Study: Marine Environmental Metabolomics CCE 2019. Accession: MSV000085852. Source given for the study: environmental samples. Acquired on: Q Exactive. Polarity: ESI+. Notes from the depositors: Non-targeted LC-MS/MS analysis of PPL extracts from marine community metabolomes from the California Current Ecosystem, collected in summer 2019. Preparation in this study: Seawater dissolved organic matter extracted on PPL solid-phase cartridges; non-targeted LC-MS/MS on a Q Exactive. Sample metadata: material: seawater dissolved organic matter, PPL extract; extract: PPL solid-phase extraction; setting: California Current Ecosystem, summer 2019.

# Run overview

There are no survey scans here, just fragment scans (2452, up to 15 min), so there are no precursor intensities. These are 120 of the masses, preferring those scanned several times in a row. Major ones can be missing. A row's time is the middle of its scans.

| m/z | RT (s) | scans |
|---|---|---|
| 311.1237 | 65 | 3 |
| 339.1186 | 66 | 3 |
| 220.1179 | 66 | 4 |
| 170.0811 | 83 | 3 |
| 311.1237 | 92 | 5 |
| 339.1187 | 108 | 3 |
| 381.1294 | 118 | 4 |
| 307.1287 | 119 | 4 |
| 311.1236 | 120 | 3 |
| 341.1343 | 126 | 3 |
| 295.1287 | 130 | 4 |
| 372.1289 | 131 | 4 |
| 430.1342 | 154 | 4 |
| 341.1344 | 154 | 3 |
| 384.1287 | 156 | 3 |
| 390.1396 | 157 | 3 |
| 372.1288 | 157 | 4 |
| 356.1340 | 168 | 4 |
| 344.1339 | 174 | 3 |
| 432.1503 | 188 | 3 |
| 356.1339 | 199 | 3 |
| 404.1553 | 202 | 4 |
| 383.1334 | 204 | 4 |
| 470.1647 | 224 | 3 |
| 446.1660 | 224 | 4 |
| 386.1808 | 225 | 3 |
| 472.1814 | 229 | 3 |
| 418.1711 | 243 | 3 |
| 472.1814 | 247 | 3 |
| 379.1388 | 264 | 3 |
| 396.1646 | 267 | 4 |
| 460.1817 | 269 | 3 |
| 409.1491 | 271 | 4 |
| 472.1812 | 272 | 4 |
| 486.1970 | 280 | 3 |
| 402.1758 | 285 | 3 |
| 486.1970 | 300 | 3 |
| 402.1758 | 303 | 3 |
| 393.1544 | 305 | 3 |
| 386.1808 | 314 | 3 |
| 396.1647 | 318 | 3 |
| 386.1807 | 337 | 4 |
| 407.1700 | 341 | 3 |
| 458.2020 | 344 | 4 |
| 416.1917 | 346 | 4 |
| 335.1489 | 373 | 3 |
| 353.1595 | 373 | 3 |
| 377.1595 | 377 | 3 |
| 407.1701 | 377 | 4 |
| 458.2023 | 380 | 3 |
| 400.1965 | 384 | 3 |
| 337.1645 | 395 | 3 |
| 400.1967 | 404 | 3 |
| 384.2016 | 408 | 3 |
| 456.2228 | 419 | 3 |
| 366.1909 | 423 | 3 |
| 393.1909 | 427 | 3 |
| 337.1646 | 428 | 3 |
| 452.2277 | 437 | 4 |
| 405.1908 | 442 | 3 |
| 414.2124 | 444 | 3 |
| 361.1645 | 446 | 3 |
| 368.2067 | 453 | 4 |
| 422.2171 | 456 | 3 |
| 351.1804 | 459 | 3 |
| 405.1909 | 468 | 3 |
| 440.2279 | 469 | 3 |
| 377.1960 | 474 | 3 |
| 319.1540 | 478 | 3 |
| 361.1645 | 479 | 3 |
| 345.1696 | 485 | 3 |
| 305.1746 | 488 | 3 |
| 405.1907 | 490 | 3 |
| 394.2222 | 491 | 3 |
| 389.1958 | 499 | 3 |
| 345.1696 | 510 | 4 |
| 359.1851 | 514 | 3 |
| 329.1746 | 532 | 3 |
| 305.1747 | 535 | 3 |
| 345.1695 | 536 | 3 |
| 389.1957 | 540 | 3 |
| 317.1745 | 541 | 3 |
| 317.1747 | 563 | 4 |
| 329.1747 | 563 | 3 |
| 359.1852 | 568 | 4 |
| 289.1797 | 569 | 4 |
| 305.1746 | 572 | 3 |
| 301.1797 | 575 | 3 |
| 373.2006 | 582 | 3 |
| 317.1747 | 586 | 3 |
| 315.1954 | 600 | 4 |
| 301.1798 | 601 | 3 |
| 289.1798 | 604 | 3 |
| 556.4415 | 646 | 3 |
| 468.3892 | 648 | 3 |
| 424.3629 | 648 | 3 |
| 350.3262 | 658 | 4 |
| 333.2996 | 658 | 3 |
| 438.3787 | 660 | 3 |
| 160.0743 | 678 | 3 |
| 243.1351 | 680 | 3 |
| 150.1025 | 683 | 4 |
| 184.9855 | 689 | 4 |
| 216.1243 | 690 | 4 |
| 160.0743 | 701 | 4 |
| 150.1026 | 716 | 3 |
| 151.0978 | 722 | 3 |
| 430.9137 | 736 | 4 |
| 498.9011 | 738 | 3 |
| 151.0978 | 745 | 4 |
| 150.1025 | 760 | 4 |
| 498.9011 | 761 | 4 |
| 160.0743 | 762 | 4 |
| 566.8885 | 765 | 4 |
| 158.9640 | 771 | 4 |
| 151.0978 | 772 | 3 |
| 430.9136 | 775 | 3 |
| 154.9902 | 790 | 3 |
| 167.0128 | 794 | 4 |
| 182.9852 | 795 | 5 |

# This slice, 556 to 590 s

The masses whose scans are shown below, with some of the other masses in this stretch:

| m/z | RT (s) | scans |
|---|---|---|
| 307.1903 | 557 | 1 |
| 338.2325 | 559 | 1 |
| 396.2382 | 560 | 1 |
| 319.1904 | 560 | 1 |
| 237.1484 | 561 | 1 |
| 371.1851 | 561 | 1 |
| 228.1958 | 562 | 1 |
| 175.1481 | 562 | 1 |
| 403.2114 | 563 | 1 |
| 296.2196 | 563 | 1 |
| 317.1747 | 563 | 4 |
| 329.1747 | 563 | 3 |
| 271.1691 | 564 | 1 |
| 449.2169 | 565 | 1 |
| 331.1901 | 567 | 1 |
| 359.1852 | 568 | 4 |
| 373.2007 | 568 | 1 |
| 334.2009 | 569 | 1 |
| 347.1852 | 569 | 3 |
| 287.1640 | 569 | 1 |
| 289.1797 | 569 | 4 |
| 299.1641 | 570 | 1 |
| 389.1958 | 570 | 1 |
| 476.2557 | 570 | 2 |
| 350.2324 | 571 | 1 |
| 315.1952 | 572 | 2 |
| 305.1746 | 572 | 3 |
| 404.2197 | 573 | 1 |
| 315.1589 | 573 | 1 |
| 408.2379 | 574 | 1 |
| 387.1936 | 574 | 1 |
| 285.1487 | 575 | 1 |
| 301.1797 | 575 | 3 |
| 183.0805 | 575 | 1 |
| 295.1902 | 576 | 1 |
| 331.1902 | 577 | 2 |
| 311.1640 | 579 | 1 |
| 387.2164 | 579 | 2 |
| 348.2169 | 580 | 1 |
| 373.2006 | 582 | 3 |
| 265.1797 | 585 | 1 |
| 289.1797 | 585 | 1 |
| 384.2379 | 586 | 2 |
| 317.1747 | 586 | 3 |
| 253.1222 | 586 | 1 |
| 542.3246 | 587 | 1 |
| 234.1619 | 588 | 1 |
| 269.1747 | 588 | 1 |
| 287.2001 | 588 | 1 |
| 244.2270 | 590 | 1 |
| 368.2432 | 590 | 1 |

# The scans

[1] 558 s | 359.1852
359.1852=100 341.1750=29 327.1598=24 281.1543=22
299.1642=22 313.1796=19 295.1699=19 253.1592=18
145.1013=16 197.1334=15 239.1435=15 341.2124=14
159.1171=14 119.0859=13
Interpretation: Composition C21H27O5+; not identified further. Estimated probability 0.99.
Assigned peaks: 119.0859 = C9H11+; 145.1013 = C11H13+; 159.1171 = C12H15+; 197.1334 = C15H17+; 239.1435 = C17H19O+; 253.1592 = C18H21O+; 281.1543 = C19H21O2+ (C2H6O3 lost); 295.1699 = C20H23O2+ (CH2O2 + H2O lost); 299.1642 = C19H23O3+ (C2H4O2 lost); 313.1796 = C20H25O3+ (CH2O2 lost); 327.1598 = C20H23O4+ (CH4O lost); 341.1750 = C21H25O4+ (H2O lost); 359.1852 = precursor

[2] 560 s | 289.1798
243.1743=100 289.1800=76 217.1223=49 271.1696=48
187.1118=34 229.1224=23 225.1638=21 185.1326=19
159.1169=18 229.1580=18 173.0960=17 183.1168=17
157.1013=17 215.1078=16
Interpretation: Composition C18H25O3+; not identified further. Estimated probability 0.99.
Assigned peaks: 159.1169 = C12H15+; 183.1168 = C14H15+; 185.1326 = C14H17+; 187.1118 = C13H15O+; 215.1078 = C14H15O2+ (C4H10O lost); 217.1223 = C14H17O2+ (C4H8O lost); 225.1638 = C17H21+ (CH2O2 + H2O lost); 229.1224 = C15H17O2+ (C3H8O lost); 243.1743 = C17H23O+ (CH2O2 lost); 271.1696 = C18H23O2+ (H2O lost); 289.1800 = precursor

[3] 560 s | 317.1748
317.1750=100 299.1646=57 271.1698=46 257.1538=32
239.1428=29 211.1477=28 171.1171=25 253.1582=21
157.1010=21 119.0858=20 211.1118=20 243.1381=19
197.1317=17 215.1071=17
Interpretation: Ion C19H25O4+, likely [M+H]+ of C19H24O4; structure open. Estimated probability 0.73.
Assigned peaks: 119.0858 = C9H11+; 171.1171 = C13H15+; 211.1118 = C15H15O+; 211.1477 = C16H19+; 215.1071 = C14H15O2+; 239.1428 = C17H19O+ (C2H6O3 lost); 243.1381 = C16H19O2+ (C3H6O2 lost); 257.1538 = C17H21O2+ (C2H4O2 lost); 271.1698 = C18H23O2+ (CH2O2 lost); 299.1646 = C19H23O3+ (H2O lost); 317.1750 = precursor

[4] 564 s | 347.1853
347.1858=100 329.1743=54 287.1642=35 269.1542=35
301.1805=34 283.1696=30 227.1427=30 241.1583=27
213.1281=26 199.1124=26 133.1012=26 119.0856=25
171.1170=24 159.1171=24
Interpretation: Composition C20H27O5+; not identified further. Estimated probability 1.00.
Assigned peaks: 119.0856 = C9H11+; 133.1012 = C10H13+; 159.1171 = C12H15+; 171.1170 = C13H15+; 199.1124 = C14H15O+; 213.1281 = C15H17O+; 227.1427 = C16H19O+; 269.1542 = C18H21O2+ (C2H6O3 lost); 283.1696 = C19H23O2+ (CH2O2 + H2O lost); 287.1642 = C18H23O3+ (C2H4O2 lost); 301.1805 = C19H25O3+ (CH2O2 lost); 329.1743 = C20H25O4+ (H2O lost); 347.1858 = precursor

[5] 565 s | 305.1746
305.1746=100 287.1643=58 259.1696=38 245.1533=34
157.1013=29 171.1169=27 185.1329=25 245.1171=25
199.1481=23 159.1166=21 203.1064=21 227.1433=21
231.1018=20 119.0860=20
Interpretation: Composition C18H25O4+; not identified further. Estimated probability 1.00.
Assigned peaks: 119.0860 = C9H11+; 159.1166 = C12H15+; 171.1169 = C13H15+; 185.1329 = C14H17+; 199.1481 = C15H19+; 203.1064 = C13H15O2+; 227.1433 = C16H19O+ (C2H6O3 lost); 231.1018 = C14H15O3+ (C4H10O lost); 245.1171 = C15H17O3+ (C3H8O lost); 245.1533 = C16H21O2+ (C2H4O2 lost); 259.1696 = C17H23O2+ (CH2O2 lost); 287.1643 = C18H23O3+ (H2O lost); 305.1746 = precursor

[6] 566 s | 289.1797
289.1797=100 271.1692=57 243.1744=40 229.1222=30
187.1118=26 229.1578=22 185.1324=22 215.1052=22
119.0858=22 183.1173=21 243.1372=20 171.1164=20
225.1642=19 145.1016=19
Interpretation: Composition C18H25O3+; not identified further. Estimated probability 1.00.
Assigned peaks: 119.0858 = C9H11+; 145.1016 = C11H13+; 171.1164 = C13H15+; 183.1173 = C14H15+; 185.1324 = C14H17+; 187.1118 = C13H15O+; 225.1642 = C17H21+ (CH2O2 + H2O lost); 229.1222 = C15H17O2+ (C3H8O lost); 243.1744 = C17H23O+ (CH2O2 lost); 271.1692 = C18H23O2+ (H2O lost); 289.1797 = precursor

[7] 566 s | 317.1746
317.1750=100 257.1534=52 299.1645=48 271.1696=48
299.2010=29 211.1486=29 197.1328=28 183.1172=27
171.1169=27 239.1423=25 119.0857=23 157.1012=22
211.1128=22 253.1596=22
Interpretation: Composition C19H25O4+; not identified further. Estimated probability 1.00.
Assigned peaks: 119.0857 = C9H11+; 171.1169 = C13H15+; 183.1172 = C14H15+; 197.1328 = C15H17+; 211.1128 = C15H15O+; 211.1486 = C16H19+; 253.1596 = C18H21O+ (CH2O2 + H2O lost); 257.1534 = C17H21O2+ (C2H4O2 lost); 271.1696 = C18H23O2+ (CH2O2 lost); 299.1645 = C19H23O3+ (H2O lost); 317.1750 = precursor

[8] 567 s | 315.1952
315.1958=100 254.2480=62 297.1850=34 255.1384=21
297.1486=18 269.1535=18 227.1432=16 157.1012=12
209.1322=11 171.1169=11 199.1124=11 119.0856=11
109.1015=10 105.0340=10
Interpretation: Composition C20H27O3+; not identified further. Estimated probability 0.99.
Assigned peaks: 105.0340 = C7H5O+; 109.1015 = C8H13+; 119.0856 = C9H11+; 171.1169 = C13H15+; 199.1124 = C14H15O+; 209.1322 = C16H17+; 227.1432 = C16H19O+ (C4H8O2 lost); 255.1384 = C17H19O2+ (C3H8O lost); 269.1535 = C18H21O2+ (C2H6O lost); 297.1850 = C20H25O2+ (H2O lost); 315.1958 = precursor

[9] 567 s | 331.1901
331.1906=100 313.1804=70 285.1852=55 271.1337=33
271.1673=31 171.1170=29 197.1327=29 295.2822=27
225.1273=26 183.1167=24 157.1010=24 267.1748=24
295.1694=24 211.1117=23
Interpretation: Composition C20H27O4+; not identified further. Estimated probability 1.00.
Assigned peaks: 171.1170 = C13H15+; 183.1167 = C14H15+; 197.1327 = C15H17+; 211.1117 = C15H15O+; 225.1273 = C16H17O+; 267.1748 = C19H23O+ (CH2O2 + H2O lost); 271.1337 = C17H19O3+ (C3H8O lost); 285.1852 = C19H25O2+ (CH2O2 lost); 295.1694 = C20H23O2+ (2 H2O lost); 313.1804 = C20H25O3+ (H2O lost); 331.1906 = precursor

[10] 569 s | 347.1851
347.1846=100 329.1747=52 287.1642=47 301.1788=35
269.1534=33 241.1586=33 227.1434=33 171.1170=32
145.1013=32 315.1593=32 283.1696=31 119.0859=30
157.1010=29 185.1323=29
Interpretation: Composition C20H27O5+; not identified further. Estimated probability 0.99.
Assigned peaks: 119.0859 = C9H11+; 145.1013 = C11H13+; 171.1170 = C13H15+; 185.1323 = C14H17+; 227.1434 = C16H19O+; 241.1586 = C17H21O+; 269.1534 = C18H21O2+ (C2H6O3 lost); 283.1696 = C19H23O2+ (CH2O2 + H2O lost); 287.1642 = C18H23O3+ (C2H4O2 lost); 315.1593 = C19H23O4+ (CH4O lost); 329.1747 = C20H25O4+ (H2O lost); 347.1846 = precursor

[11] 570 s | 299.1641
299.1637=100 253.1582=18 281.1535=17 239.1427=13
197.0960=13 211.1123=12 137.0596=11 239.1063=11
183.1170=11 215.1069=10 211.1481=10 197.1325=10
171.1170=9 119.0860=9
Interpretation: Composition C19H23O3+; not identified further. Estimated probability 1.00.
Assigned peaks: 119.0860 = C9H11+; 137.0596 = C8H9O2+; 171.1170 = C13H15+; 183.1170 = C14H15+; 197.0960 = C14H13O+; 197.1325 = C15H17+; 211.1123 = C15H15O+ (C4H8O2 lost); 211.1481 = C16H19+ (C3H4O3 lost); 215.1069 = C14H15O2+ (C5H8O lost); 239.1063 = C16H15O2+ (C3H8O lost); 239.1427 = C17H19O+ (C2H4O2 lost); 281.1535 = C19H21O2+ (H2O lost); 299.1637 = precursor

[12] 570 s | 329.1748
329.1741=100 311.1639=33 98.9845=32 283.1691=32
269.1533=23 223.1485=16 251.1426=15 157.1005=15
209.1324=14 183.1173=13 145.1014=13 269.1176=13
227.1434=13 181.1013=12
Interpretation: Composition C20H25O4+; not identified further. Estimated probability 1.00.
Assigned peaks: 145.1014 = C11H13+; 181.1013 = C14H13+; 183.1173 = C14H15+; 209.1324 = C16H17+; 223.1485 = C17H19+; 227.1434 = C16H19O+; 269.1176 = C17H17O3+ (C3H8O lost); 269.1533 = C18H21O2+ (C2H4O2 lost); 283.1691 = C19H23O2+ (CH2O2 lost); 311.1639 = C20H23O3+ (H2O lost); 329.1741 = precursor

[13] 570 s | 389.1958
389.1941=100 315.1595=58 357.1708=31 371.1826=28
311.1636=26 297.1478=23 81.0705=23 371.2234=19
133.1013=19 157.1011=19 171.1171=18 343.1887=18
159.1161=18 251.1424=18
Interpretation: Composition C22H29O6+; not identified further. Estimated probability 1.00.
Assigned peaks: 81.0705 = C6H9+; 133.1013 = C10H13+; 171.1171 = C13H15+; 315.1595 = C19H23O4+ (C3H6O2 lost); 357.1708 = C21H25O5+ (CH4O lost); 389.1941 = precursor

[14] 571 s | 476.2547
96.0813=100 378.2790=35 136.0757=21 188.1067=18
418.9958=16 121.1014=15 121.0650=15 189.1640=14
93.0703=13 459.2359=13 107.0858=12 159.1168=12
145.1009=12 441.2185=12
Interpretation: Precursor loses H2O + NH3 to 441.2185, H3PO4 to 378.2790. Low-mass fragments fit 159.1168 C12H15+, 145.1009 C11H13+, 136.0757 C8H10NO+, 121.1014 C9H13+, 121.0650 C8H9O+, 107.0858 C8H11+, 96.0813 C6H10N+, 93.0703 C7H9+.

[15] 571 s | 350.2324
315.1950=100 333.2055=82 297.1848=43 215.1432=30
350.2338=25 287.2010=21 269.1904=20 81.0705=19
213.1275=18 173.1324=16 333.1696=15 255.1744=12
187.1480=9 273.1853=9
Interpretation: Ion C20H32NO4+, likely [M+NH4]+ of C20H28O4; structure open.

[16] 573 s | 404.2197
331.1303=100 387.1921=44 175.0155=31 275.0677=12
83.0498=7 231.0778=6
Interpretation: Likely metal adduct ion. Estimated probability 0.57.

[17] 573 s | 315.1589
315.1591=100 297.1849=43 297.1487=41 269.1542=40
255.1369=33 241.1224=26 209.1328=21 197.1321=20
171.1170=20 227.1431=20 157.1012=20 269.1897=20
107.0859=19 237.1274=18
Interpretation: Composition C19H23O4+; not identified further. Estimated probability 1.00.
Assigned peaks: 107.0859 = C8H11+; 171.1170 = C13H15+; 197.1321 = C15H17+; 209.1328 = C16H17+; 227.1431 = C16H19O+ (C3H4O3 lost); 237.1274 = C17H17O+ (C2H6O3 lost); 241.1224 = C16H17O2+ (C3H6O2 lost); 269.1542 = C18H21O2+ (CH2O2 lost); 297.1487 = C19H21O3+ (H2O lost); 315.1591 = precursor

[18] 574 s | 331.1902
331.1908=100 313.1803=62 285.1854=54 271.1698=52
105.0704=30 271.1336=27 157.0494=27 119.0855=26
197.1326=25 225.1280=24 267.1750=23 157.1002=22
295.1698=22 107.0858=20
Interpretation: Composition C20H27O4+; not identified further. Estimated probability 1.00.
Assigned peaks: 105.0704 = C8H9+; 107.0858 = C8H11+; 119.0855 = C9H11+; 157.0494 = C7H9O4+; 197.1326 = C15H17+; 225.1280 = C16H17O+; 267.1750 = C19H23O+ (CH2O2 + H2O lost); 271.1336 = C17H19O3+ (C3H8O lost); 271.1698 = C18H23O2+ (C2H4O2 lost); 285.1854 = C19H25O2+ (CH2O2 lost); 295.1698 = C20H23O2+ (2 H2O lost); 313.1803 = C20H25O3+ (H2O lost); 331.1908 = precursor

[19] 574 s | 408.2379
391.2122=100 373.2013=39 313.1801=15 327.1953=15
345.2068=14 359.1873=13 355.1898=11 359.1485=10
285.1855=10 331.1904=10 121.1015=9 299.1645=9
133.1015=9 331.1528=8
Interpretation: [M+NH4]+ of C22H30O6; a weak lead is COc1c(C(C)C)c(O)c(O)c2c1C(OC)C1OC(=O)C23CCCC(C)(C)C13 or something close to it. Estimated probability 0.51.
Assigned peaks: 121.1015 = C9H13+; 133.1015 = C10H13+; 285.1855 = C19H25O2+; 299.1645 = C19H23O3+; 313.1801 = C20H25O3+; 327.1953 = C21H27O3+; 331.1904 = C20H27O4+ (C2H7NO2 lost); 345.2068 = C21H29O4+ (CH5NO2 lost); 359.1873 = C21H27O5+; 373.2013 = C22H29O5+ (H2O + NH3 lost); 391.2122 = C22H31O6+ (NH3 lost)

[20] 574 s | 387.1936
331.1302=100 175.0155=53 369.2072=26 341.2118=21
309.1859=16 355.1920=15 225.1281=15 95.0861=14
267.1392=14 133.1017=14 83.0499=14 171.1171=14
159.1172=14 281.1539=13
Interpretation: Ion C21H32KO4+, likely [M+K]+ of C21H32O4; structure open. This scan alone may not settle the call. Estimated probability 0.79.
Assigned peaks: 83.0499 = C5H7O+; 95.0861 = C7H11+; 133.1017 = C10H13+; 159.1172 = C12H15+; 171.1171 = C13H15+; 175.0155 = C8H8KO2+; 331.1302 = C17H24KO4+ (C4H8 lost)

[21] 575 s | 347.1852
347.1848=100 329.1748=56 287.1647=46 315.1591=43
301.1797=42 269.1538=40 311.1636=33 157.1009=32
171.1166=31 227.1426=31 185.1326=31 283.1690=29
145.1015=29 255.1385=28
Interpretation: Composition C20H27O5+; not identified further. Estimated probability 1.00.
Assigned peaks: 145.1015 = C11H13+; 171.1166 = C13H15+; 185.1326 = C14H17+; 255.1385 = C17H19O2+ (C3H8O3 lost); 269.1538 = C18H21O2+ (C2H6O3 lost); 283.1690 = C19H23O2+ (CH2O2 + H2O lost); 287.1647 = C18H23O3+ (C2H4O2 lost); 301.1797 = C19H25O3+ (CH2O2 lost); 315.1591 = C19H23O4+ (CH4O lost); 329.1748 = C20H25O4+ (H2O lost); 347.1848 = precursor

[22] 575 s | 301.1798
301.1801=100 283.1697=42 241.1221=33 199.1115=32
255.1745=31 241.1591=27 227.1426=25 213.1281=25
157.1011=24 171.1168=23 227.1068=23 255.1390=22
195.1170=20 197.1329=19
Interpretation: Composition C19H25O3+; not identified further. Estimated probability 1.00.
Assigned peaks: 171.1168 = C13H15+; 195.1170 = C15H15+; 197.1329 = C15H17+; 199.1115 = C14H15O+; 213.1281 = C15H17O+ (C4H8O2 lost); 227.1068 = C15H15O2+ (C4H10O lost); 241.1221 = C16H17O2+ (C3H8O lost); 241.1591 = C17H21O+ (C2H4O2 lost); 255.1390 = C17H19O2+ (C2H6O lost); 255.1745 = C18H23O+ (CH2O2 lost); 283.1697 = C19H23O2+ (H2O lost); 301.1801 = precursor

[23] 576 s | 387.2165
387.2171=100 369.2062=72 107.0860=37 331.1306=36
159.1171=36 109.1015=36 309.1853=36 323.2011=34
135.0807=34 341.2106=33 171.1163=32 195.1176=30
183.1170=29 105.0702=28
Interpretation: Composition C23H31O5+; not identified further. Estimated probability 0.99.
Assigned peaks: 105.0702 = C8H9+; 107.0860 = C8H11+; 109.1015 = C8H13+; 135.0807 = C9H11O+; 159.1171 = C12H15+; 171.1163 = C13H15+; 183.1170 = C14H15+; 195.1176 = C15H15+; 309.1853 = C21H25O2+ (C2H6O3 lost); 323.2011 = C22H27O2+ (CH2O2 + H2O lost); 369.2062 = C23H29O4+ (H2O lost); 387.2171 = precursor

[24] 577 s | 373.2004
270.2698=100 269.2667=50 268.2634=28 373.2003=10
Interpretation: Ion formula probably C22H29O5+. Some main peaks are unassigned, so the spectrum may be mixed.

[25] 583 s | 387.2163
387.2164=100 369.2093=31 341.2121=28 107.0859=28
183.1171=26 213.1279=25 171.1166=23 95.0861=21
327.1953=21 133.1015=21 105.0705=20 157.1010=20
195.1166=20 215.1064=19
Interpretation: Composition C23H31O5+; not identified further. Estimated probability 0.98.
Assigned peaks: 95.0861 = C7H11+; 105.0705 = C8H9+; 107.0859 = C8H11+; 133.1015 = C10H13+; 171.1166 = C13H15+; 183.1171 = C14H15+; 195.1166 = C15H15+; 213.1279 = C15H17O+; 215.1064 = C14H15O2+; 327.1953 = C21H27O3+ (C2H4O2 lost); 341.2121 = C22H29O3+ (CH2O2 lost); 387.2164 = precursor

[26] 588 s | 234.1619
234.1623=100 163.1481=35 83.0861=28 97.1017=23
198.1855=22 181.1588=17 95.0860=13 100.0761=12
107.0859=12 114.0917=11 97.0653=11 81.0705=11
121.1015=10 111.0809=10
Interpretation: Ion formula probably C12H25ClNO+. Estimated probability 0.79.
Assigned peaks: 81.0705 = C6H9+; 83.0861 = C6H11+; 95.0860 = C7H11+; 97.0653 = C6H9O+; 97.1017 = C7H13+; 100.0761 = C5H10NO+; 107.0859 = C8H11+; 111.0809 = C7H11O+; 114.0917 = C6H12NO+; 121.1015 = C9H13+; 198.1855 = C12H24NO+ (HCl lost); 234.1623 = precursor

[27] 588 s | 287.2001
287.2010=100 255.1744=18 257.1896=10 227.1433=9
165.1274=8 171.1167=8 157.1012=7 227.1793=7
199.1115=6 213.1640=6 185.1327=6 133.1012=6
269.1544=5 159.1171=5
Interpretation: Composition C19H27O2+; not identified further. Estimated probability 1.00.
Assigned peaks: 133.1012 = C10H13+; 159.1171 = C12H15+; 165.1274 = C11H17O+; 171.1167 = C13H15+; 185.1327 = C14H17+; 199.1115 = C14H15O+ (C5H12O lost); 213.1640 = C16H21+ (C3H6O2 lost); 227.1433 = C16H19O+ (C3H8O lost); 227.1793 = C17H23+ (C2H4O2 lost); 255.1744 = C18H23O+ (CH4O lost); 287.2010 = precursor

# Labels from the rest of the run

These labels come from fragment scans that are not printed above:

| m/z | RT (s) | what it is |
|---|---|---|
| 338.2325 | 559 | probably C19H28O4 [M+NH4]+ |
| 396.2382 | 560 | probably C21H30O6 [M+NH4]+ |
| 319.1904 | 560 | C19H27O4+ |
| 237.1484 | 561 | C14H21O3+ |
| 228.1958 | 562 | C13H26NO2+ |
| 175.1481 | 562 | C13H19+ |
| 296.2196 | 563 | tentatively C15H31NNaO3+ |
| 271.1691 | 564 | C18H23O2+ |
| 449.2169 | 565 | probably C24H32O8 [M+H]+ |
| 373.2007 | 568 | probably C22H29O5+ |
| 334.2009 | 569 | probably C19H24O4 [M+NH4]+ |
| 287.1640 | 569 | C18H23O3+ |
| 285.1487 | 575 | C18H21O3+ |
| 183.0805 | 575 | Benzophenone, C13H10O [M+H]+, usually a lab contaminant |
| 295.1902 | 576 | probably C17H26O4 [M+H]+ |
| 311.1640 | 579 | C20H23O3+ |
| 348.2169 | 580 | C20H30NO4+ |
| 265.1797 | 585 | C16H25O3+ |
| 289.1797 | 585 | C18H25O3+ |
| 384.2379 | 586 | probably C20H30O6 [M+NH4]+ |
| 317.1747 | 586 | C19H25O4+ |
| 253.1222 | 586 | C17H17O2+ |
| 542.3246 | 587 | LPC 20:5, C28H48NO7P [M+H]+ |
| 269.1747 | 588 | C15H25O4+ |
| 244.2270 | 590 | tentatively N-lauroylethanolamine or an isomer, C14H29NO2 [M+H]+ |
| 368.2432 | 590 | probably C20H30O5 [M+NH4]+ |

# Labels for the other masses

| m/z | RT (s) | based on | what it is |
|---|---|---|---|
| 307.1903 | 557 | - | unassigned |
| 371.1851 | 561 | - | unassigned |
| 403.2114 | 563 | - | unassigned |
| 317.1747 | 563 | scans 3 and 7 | probably C19H24O4 [M+H]+ |
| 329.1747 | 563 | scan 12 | C20H25O4+ |
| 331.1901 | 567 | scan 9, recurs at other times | C20H27O4+ (perhaps background, or a peak's tail) |
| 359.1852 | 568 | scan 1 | C21H27O5+ |
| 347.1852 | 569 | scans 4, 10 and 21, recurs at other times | C20H27O5+ (perhaps background, or a peak's tail) |
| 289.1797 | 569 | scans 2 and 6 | C18H25O3+ |
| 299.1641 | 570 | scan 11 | C19H23O3+ |
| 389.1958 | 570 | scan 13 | C22H29O6+ |
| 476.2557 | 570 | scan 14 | unassigned |
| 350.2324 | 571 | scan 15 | probably C20H28O4 [M+NH4]+ |
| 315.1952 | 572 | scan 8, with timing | probably [M+H-H2O]+ of the molecule that gives 350.2324 (C20H28O4) |
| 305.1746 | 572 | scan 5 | C18H25O4+ |
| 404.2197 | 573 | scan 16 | probably a metal adduct ion |
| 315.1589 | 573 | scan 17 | C19H23O4+ |
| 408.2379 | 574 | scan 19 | tentatively COc1c(C(C)C)c(O)c(O)c2c1C(OC)C1OC(=O)C23CCCC(C)(C)C13 or an isomer, C22H30O6 [M+NH4]+ |
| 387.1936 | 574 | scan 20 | probably C21H32O4 [M+K]+ |
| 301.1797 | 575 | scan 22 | C19H25O3+ |
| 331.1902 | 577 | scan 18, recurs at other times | C20H27O4+ (perhaps background, or a peak's tail) |
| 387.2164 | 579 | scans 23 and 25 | C23H31O5+ |
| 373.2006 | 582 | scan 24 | tentatively C22H29O5+ (the spectrum may be mixed) |
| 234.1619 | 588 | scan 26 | tentatively C12H25ClNO+ |
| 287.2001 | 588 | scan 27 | C19H27O2+ |

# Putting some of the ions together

- At 571 s, 2 masses probably come from one molecule, C20H28O4: 350.2324 [M+NH4]+ and 315.1952 [M+H-H2O]+.